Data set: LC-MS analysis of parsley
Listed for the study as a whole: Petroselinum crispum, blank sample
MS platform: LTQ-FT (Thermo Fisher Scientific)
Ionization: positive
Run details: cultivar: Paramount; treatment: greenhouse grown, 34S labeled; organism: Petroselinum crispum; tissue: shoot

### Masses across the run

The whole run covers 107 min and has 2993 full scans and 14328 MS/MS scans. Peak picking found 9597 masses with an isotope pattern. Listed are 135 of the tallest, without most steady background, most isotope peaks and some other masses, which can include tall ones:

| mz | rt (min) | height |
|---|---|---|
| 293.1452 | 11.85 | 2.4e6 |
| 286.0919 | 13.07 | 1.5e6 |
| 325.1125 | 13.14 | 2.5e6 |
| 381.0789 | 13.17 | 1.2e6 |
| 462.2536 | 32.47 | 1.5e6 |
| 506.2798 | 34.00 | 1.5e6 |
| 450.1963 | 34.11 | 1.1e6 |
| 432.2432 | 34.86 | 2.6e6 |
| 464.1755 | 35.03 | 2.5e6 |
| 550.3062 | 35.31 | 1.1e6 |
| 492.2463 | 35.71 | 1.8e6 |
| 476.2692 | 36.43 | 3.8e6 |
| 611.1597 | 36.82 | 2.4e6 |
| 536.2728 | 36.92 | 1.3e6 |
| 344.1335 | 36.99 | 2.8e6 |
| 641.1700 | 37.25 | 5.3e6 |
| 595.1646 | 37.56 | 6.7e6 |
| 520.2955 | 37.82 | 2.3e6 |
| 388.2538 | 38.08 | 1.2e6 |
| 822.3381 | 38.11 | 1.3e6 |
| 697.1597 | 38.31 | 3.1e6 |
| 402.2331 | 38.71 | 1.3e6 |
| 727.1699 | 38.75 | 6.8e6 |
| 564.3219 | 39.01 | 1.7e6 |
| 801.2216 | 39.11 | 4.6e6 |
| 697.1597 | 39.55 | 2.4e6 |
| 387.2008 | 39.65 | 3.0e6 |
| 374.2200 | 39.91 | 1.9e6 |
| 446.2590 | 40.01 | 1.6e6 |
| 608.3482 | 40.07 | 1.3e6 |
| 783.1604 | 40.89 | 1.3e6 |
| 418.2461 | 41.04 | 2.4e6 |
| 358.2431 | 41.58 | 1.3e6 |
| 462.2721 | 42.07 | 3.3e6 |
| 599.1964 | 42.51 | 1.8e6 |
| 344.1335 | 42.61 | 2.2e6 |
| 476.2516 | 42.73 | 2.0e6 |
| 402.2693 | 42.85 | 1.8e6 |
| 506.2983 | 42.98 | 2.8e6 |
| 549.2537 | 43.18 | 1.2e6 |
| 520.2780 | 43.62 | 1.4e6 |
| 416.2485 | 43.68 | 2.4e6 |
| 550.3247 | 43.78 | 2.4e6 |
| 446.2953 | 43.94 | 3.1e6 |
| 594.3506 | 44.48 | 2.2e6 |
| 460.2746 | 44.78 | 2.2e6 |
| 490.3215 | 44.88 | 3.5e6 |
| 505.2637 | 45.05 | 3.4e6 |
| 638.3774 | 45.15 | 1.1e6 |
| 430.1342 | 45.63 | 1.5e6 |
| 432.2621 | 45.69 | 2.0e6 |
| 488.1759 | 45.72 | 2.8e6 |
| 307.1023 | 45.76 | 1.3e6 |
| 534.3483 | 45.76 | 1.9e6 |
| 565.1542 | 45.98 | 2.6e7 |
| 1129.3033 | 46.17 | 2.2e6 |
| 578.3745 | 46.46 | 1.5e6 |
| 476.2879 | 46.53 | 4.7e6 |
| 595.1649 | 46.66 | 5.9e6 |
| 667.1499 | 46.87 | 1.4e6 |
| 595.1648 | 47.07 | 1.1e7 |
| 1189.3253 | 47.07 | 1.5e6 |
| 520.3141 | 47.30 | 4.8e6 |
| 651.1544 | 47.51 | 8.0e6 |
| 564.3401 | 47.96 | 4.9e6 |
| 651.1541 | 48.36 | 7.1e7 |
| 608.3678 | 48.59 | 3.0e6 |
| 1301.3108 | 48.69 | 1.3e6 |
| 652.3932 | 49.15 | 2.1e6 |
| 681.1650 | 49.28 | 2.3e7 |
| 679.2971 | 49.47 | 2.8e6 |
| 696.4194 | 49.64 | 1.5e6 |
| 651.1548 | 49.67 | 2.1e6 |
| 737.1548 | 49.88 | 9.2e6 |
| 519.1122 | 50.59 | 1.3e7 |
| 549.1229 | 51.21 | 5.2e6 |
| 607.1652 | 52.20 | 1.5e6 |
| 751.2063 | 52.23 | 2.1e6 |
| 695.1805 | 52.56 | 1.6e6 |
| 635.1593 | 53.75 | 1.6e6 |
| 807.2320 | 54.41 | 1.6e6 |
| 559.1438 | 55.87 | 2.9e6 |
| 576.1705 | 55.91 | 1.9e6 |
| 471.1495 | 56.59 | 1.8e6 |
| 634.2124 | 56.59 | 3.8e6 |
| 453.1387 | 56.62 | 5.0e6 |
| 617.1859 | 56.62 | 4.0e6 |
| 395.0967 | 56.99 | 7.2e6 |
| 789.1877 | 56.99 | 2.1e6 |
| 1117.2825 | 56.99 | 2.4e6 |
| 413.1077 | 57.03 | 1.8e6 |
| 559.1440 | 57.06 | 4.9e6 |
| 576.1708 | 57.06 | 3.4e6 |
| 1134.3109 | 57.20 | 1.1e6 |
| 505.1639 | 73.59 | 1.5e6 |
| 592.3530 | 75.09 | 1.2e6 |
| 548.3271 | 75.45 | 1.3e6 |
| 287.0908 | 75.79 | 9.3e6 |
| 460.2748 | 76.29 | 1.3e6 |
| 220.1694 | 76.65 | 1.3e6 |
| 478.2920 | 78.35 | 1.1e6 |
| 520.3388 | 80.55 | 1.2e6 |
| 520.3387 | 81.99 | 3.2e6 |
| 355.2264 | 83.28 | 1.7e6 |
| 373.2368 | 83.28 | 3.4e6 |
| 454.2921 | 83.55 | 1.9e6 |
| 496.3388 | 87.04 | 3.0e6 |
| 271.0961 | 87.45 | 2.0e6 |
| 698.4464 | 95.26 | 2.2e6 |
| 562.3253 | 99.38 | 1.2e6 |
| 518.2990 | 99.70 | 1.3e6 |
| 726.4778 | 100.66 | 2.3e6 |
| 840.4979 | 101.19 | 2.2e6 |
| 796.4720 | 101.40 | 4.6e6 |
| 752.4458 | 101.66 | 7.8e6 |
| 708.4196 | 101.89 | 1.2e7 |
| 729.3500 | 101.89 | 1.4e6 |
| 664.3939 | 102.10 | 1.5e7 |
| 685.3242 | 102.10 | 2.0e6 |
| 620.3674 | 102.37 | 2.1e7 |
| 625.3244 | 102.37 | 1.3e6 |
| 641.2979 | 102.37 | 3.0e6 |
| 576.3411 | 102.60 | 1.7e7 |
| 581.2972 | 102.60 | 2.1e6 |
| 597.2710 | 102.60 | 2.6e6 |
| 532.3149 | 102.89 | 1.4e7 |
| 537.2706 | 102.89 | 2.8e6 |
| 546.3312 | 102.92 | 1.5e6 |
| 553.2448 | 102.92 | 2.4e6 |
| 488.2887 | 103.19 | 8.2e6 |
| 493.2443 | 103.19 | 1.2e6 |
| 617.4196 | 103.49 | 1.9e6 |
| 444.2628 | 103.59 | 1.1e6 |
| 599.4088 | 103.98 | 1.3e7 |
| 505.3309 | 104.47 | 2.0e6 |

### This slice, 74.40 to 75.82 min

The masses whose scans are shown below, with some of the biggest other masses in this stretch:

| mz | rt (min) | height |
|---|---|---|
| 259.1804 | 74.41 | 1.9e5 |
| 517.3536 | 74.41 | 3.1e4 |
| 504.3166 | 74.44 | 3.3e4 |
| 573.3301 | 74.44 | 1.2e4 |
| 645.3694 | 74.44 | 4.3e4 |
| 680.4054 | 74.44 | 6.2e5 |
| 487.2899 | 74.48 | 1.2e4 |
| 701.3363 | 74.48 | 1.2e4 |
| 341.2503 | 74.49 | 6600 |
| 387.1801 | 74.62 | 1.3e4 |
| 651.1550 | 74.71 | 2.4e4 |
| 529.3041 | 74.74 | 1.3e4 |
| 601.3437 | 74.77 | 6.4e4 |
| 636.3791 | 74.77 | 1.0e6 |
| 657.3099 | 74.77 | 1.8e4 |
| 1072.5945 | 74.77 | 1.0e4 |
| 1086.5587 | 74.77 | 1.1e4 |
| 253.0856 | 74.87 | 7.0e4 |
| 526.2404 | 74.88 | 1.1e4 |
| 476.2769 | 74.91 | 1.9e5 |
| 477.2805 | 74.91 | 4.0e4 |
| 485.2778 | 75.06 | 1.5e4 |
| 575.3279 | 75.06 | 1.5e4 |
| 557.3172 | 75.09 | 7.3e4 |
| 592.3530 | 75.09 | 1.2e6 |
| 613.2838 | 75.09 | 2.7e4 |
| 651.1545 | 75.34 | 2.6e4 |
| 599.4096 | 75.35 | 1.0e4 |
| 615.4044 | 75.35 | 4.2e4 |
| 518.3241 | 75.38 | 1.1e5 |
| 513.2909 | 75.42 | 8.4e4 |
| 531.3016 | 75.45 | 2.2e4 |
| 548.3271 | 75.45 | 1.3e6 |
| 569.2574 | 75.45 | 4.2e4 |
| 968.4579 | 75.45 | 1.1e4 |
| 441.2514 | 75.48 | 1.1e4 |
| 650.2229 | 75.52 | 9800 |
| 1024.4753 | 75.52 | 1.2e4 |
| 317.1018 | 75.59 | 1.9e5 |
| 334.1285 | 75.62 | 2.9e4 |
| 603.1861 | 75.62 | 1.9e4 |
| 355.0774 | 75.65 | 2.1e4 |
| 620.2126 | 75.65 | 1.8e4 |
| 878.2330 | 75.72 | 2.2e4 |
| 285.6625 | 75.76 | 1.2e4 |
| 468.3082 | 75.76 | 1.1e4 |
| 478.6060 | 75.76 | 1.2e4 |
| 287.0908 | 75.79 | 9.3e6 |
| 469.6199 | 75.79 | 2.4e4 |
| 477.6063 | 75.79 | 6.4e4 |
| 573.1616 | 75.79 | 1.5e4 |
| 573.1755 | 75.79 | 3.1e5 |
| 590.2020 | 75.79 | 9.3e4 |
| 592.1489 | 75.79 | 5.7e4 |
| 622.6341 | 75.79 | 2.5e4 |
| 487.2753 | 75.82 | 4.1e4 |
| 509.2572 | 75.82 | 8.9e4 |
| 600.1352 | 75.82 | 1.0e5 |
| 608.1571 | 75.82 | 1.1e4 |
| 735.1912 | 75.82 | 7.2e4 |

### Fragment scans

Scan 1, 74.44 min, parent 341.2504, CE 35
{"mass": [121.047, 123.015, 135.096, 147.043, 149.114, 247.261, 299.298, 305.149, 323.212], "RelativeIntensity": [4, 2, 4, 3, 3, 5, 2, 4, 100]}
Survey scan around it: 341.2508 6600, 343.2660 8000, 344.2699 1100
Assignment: Tentative composition C20H37O2S+. This scan alone may not settle the call. Some main peaks are unassigned, so the spectrum may be mixed.

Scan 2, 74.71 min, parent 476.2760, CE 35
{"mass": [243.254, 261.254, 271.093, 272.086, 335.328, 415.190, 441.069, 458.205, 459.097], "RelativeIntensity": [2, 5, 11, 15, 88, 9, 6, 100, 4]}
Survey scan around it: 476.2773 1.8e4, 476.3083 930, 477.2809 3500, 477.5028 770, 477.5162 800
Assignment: The ion is C23H43NO7P+. This scan alone may not settle the call. Some main peaks are unassigned, so the spectrum may be mixed.

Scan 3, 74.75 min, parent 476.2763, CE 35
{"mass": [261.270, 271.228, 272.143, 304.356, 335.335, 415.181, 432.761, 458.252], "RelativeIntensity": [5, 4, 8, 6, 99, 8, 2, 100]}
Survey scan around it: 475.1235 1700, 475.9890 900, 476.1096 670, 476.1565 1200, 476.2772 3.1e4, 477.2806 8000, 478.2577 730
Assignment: The ion is C23H43NO7P+. This scan alone may not settle the call. Some main peaks are unassigned, so the spectrum may be mixed.

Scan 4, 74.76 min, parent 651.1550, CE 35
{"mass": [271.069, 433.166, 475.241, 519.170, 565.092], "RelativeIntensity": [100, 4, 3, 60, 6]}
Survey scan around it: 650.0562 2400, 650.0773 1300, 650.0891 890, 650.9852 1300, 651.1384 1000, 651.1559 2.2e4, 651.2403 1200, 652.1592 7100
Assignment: The ion is C29H31O17+. This scan alone may not settle the call. Some main peaks are unassigned, so the spectrum may be mixed.

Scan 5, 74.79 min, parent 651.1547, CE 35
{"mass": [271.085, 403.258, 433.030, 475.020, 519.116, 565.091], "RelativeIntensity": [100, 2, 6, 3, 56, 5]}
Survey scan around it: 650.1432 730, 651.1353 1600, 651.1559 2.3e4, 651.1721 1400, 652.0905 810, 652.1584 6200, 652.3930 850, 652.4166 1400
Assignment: The ion is C29H31O17+. This scan alone may not settle the call. Some main peaks are unassigned, so the spectrum may be mixed.

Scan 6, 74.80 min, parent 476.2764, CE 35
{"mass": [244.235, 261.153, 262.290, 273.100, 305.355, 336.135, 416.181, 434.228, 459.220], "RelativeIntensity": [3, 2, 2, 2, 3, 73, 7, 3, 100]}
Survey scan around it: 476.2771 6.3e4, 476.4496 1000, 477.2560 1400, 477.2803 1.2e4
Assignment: The ion is C23H43NO7P+. This scan alone may not settle the call. Some main peaks are unassigned, so the spectrum may be mixed.

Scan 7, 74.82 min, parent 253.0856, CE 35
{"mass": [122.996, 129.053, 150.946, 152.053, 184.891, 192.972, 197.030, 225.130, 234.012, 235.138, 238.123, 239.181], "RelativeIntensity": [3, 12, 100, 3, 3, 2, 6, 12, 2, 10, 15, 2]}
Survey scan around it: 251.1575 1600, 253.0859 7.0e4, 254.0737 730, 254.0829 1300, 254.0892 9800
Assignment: The ion is C16H13O3+. This scan alone may not settle the call. Some main peaks are unassigned, so the spectrum may be mixed.

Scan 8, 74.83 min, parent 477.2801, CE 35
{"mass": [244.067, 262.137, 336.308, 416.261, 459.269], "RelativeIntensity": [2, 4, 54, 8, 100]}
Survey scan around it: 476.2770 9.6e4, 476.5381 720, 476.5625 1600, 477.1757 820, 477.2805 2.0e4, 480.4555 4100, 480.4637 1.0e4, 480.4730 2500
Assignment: Tentative composition C23H43NO7P+. The selected precursor is its M+1 isotope peak.

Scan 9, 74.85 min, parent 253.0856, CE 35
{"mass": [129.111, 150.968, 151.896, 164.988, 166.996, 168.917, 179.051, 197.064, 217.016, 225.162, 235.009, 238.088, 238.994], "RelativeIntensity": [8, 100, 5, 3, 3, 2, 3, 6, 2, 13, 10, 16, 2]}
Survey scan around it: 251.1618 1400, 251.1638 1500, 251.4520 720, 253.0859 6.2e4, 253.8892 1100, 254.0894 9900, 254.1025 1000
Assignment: The ion is C16H13O3+. This scan alone may not settle the call. Some main peaks are unassigned, so the spectrum may be mixed.

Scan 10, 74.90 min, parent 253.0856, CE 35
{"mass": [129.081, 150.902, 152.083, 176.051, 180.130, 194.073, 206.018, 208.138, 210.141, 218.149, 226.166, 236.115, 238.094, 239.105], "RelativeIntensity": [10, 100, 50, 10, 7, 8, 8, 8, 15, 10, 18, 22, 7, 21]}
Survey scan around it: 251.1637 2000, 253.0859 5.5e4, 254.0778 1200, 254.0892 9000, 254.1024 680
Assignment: The ion is C16H13O3+. This scan alone may not settle the call.

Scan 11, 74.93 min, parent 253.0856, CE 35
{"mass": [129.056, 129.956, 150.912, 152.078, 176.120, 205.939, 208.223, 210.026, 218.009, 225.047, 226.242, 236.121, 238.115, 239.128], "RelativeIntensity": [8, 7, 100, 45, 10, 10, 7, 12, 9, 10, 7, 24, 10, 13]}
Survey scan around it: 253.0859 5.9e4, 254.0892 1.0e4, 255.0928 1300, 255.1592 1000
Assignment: The ion is C16H13O3+. This scan alone may not settle the call.

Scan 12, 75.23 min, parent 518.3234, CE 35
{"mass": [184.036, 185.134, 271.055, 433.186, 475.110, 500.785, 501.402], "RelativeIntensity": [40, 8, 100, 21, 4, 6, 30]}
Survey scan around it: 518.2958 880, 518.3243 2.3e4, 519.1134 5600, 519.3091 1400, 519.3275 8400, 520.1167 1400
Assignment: Ranked ion formulas (unconfirmed): C26H49NO7P+ 0.41.

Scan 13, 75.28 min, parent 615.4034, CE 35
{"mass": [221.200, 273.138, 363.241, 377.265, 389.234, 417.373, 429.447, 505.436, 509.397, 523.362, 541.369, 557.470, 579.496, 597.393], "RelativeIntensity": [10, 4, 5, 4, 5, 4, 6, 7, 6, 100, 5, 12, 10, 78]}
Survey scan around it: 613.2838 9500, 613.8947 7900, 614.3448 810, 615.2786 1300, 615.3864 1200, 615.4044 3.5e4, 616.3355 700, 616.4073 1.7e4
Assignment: Losses from the precursor: H2O to 597.393. Ranked ion formulas (unconfirmed): C32H59N2O7S+ 0.72. Top candidate: [M+H]+ of C32H58N2O7S. Under C32H59N2O7S+: peaks explained: 597.393 C32H57N2O6S+, 541.369 C29H53N2O5S+, 523.362 C30H51O7+, 505.436 C31H57N2O3+, 429.447 C31H57+, 417.373 C28H49O2+, 389.234 C20H37O5S+, 221.200 C14H25N2+.

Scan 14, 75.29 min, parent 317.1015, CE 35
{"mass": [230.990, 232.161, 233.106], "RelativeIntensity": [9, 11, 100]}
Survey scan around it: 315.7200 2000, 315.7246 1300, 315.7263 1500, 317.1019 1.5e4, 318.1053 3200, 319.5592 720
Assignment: The ion is C17H17O6+. This scan alone may not settle the call. Some main peaks are unassigned, so the spectrum may be mixed.

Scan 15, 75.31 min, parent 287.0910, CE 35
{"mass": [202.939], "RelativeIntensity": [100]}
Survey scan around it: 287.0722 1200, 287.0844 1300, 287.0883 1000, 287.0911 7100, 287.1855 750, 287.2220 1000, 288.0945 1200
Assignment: The ion is C16H15O5+. This scan alone may not settle the call. Some main peaks are unassigned, so the spectrum may be mixed.

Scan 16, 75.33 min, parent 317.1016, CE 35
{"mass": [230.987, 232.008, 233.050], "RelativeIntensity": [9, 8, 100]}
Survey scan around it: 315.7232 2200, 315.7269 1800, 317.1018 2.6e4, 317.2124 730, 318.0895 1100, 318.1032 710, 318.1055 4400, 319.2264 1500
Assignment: The ion is C17H17O6+. This scan alone may not settle the call. Some main peaks are unassigned, so the spectrum may be mixed.

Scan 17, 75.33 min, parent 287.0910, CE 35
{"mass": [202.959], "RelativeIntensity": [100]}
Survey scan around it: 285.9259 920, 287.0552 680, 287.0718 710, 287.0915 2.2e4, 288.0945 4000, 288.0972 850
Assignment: The ion is C16H15O5+. This scan alone may not settle the call. Some main peaks are unassigned, so the spectrum may be mixed.

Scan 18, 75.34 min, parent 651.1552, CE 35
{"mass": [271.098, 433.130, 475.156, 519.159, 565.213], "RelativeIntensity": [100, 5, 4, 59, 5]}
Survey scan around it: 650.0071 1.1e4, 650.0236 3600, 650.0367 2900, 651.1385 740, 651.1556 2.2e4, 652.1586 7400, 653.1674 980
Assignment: The ion is C29H31O17+. This scan alone may not settle the call.

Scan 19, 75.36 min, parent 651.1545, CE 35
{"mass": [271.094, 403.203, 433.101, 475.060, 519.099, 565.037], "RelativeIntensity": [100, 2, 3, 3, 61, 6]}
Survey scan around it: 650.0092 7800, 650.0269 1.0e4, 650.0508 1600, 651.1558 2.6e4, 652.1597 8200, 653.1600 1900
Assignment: The ion is C29H31O17+. This scan alone may not settle the call.

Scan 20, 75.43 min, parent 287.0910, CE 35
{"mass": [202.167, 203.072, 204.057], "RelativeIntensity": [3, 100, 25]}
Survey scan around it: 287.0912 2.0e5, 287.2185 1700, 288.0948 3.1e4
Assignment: Tentative composition C16H15O5+.

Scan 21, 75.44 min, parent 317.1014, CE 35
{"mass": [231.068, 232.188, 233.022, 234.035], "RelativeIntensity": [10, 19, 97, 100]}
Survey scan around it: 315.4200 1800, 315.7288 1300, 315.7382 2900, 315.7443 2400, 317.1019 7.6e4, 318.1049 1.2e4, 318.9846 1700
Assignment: The ion is C17H17O6+. This scan alone may not settle the call. Some main peaks are unassigned, so the spectrum may be mixed.

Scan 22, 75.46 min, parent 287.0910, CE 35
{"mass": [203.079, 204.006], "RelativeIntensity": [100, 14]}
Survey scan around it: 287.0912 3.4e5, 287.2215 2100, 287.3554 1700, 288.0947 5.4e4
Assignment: The ion is C16H15O5+. This scan alone may not settle the call. Some main peaks are unassigned, so the spectrum may be mixed.

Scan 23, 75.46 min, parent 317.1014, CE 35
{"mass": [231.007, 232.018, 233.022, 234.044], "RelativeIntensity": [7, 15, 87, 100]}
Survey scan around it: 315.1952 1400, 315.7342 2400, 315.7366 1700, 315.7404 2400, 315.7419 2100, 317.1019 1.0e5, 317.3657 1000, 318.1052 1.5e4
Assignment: The ion is C17H17O6+. This scan alone may not settle the call. Some main peaks are unassigned, so the spectrum may be mixed.

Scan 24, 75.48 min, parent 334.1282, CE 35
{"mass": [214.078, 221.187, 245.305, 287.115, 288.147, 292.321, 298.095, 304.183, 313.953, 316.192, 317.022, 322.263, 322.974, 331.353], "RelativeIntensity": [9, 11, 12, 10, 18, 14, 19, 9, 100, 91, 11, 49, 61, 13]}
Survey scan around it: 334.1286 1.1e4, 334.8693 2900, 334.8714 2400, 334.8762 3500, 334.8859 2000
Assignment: Tentative composition C17H20NO6+. This ion alone may not settle the call. Some main peaks are unassigned, so the spectrum may be mixed. The spectrum may be mixed.

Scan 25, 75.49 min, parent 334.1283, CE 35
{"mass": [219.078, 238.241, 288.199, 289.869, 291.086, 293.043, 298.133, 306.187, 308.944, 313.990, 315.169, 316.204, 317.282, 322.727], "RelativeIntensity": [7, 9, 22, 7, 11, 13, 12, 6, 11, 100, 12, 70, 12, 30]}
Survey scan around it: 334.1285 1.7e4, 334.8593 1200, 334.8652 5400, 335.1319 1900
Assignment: Tentative composition C17H20NO6+. This ion alone may not settle the call. Some main peaks are unassigned, so the spectrum may be mixed.

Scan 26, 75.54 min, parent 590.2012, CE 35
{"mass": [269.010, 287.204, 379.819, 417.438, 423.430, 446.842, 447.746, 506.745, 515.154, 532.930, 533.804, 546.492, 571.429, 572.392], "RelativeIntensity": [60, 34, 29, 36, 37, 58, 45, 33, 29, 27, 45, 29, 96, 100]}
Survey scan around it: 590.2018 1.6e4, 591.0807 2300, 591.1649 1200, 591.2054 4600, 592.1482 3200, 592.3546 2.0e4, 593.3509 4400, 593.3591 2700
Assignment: Tentative composition C32H32NO10+. This ion alone may not settle the call. Some main peaks are unassigned, so the spectrum may be mixed.

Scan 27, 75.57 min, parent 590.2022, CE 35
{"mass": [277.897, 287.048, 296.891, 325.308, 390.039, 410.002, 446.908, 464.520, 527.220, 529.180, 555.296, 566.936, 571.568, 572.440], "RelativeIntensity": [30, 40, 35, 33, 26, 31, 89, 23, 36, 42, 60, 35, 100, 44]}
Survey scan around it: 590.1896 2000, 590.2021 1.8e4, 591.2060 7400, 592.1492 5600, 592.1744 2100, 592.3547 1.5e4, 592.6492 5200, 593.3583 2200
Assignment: The ion is C32H32NO10+. This ion alone may not settle the call. Some main peaks are unassigned, so the spectrum may be mixed.

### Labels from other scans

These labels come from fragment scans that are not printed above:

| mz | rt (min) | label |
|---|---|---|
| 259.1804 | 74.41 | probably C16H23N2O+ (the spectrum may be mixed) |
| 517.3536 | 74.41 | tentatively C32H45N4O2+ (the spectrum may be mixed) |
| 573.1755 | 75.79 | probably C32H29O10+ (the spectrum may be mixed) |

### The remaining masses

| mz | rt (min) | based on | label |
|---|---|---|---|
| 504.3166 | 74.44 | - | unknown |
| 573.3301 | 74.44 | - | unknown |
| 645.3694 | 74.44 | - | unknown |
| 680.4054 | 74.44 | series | probably a PEG-type polymer or detergent, in a series with steps of C2H4O |
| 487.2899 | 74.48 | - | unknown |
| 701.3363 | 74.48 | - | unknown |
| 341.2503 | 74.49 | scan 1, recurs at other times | tentatively C20H37O2S+ (the spectrum may be mixed) (perhaps background, or a peak's tail) |
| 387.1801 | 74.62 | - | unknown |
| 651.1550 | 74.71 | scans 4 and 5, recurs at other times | probably C29H31O17+ (the spectrum may be mixed) (perhaps background, or a peak's tail) |
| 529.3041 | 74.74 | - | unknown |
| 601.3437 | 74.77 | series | probably a PEG-type polymer or detergent, in a series with steps of C2H4O |
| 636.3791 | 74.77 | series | probably a PEG-type polymer or detergent, in a series with steps of C2H4O |
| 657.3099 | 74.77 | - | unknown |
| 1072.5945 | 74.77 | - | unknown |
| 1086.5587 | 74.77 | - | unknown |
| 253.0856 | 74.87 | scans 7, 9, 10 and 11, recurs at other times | probably C16H13O3+ (the spectrum may be mixed) (perhaps background, or a peak's tail) |
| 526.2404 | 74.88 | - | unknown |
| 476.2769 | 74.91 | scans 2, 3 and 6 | probably C23H43NO7P+ (the spectrum may be mixed) |
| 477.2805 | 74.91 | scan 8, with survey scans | probably an isotope peak of 476.2769 |
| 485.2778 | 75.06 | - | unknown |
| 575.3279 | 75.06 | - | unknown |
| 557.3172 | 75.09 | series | probably a PEG-type polymer or detergent, in a series with steps of C2H4O |
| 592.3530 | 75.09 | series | probably a PEG-type polymer or detergent, in a series with steps of C2H4O |
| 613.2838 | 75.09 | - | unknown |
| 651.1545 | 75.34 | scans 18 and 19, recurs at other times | probably C29H31O17+ (perhaps background, or a peak's tail) |
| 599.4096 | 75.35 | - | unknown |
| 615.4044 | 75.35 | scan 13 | unknown |
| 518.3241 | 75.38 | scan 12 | unknown |
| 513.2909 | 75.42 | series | probably a PEG-type polymer or detergent, in a series with steps of C2H4O |
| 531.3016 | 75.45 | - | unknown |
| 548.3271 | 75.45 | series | probably a PEG-type polymer or detergent, in a series with steps of C2H4O |
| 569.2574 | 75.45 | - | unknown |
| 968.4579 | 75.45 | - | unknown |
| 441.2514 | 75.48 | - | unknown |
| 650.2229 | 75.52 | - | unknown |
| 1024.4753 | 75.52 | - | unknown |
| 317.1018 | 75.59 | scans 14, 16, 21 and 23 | probably C17H17O6+ (the spectrum may be mixed) |
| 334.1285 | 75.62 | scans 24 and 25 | tentatively C17H20NO6+ (the spectrum may be mixed) |
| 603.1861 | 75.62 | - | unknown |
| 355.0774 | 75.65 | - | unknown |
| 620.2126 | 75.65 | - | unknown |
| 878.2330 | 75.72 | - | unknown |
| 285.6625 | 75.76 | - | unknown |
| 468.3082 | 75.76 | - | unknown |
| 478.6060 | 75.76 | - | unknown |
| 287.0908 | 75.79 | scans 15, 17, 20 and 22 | probably C16H15O5+ (the spectrum may be mixed) |
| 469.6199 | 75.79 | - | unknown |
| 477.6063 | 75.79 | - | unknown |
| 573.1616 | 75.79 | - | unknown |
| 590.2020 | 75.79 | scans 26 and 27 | tentatively C32H32NO10+ (the spectrum may be mixed) |
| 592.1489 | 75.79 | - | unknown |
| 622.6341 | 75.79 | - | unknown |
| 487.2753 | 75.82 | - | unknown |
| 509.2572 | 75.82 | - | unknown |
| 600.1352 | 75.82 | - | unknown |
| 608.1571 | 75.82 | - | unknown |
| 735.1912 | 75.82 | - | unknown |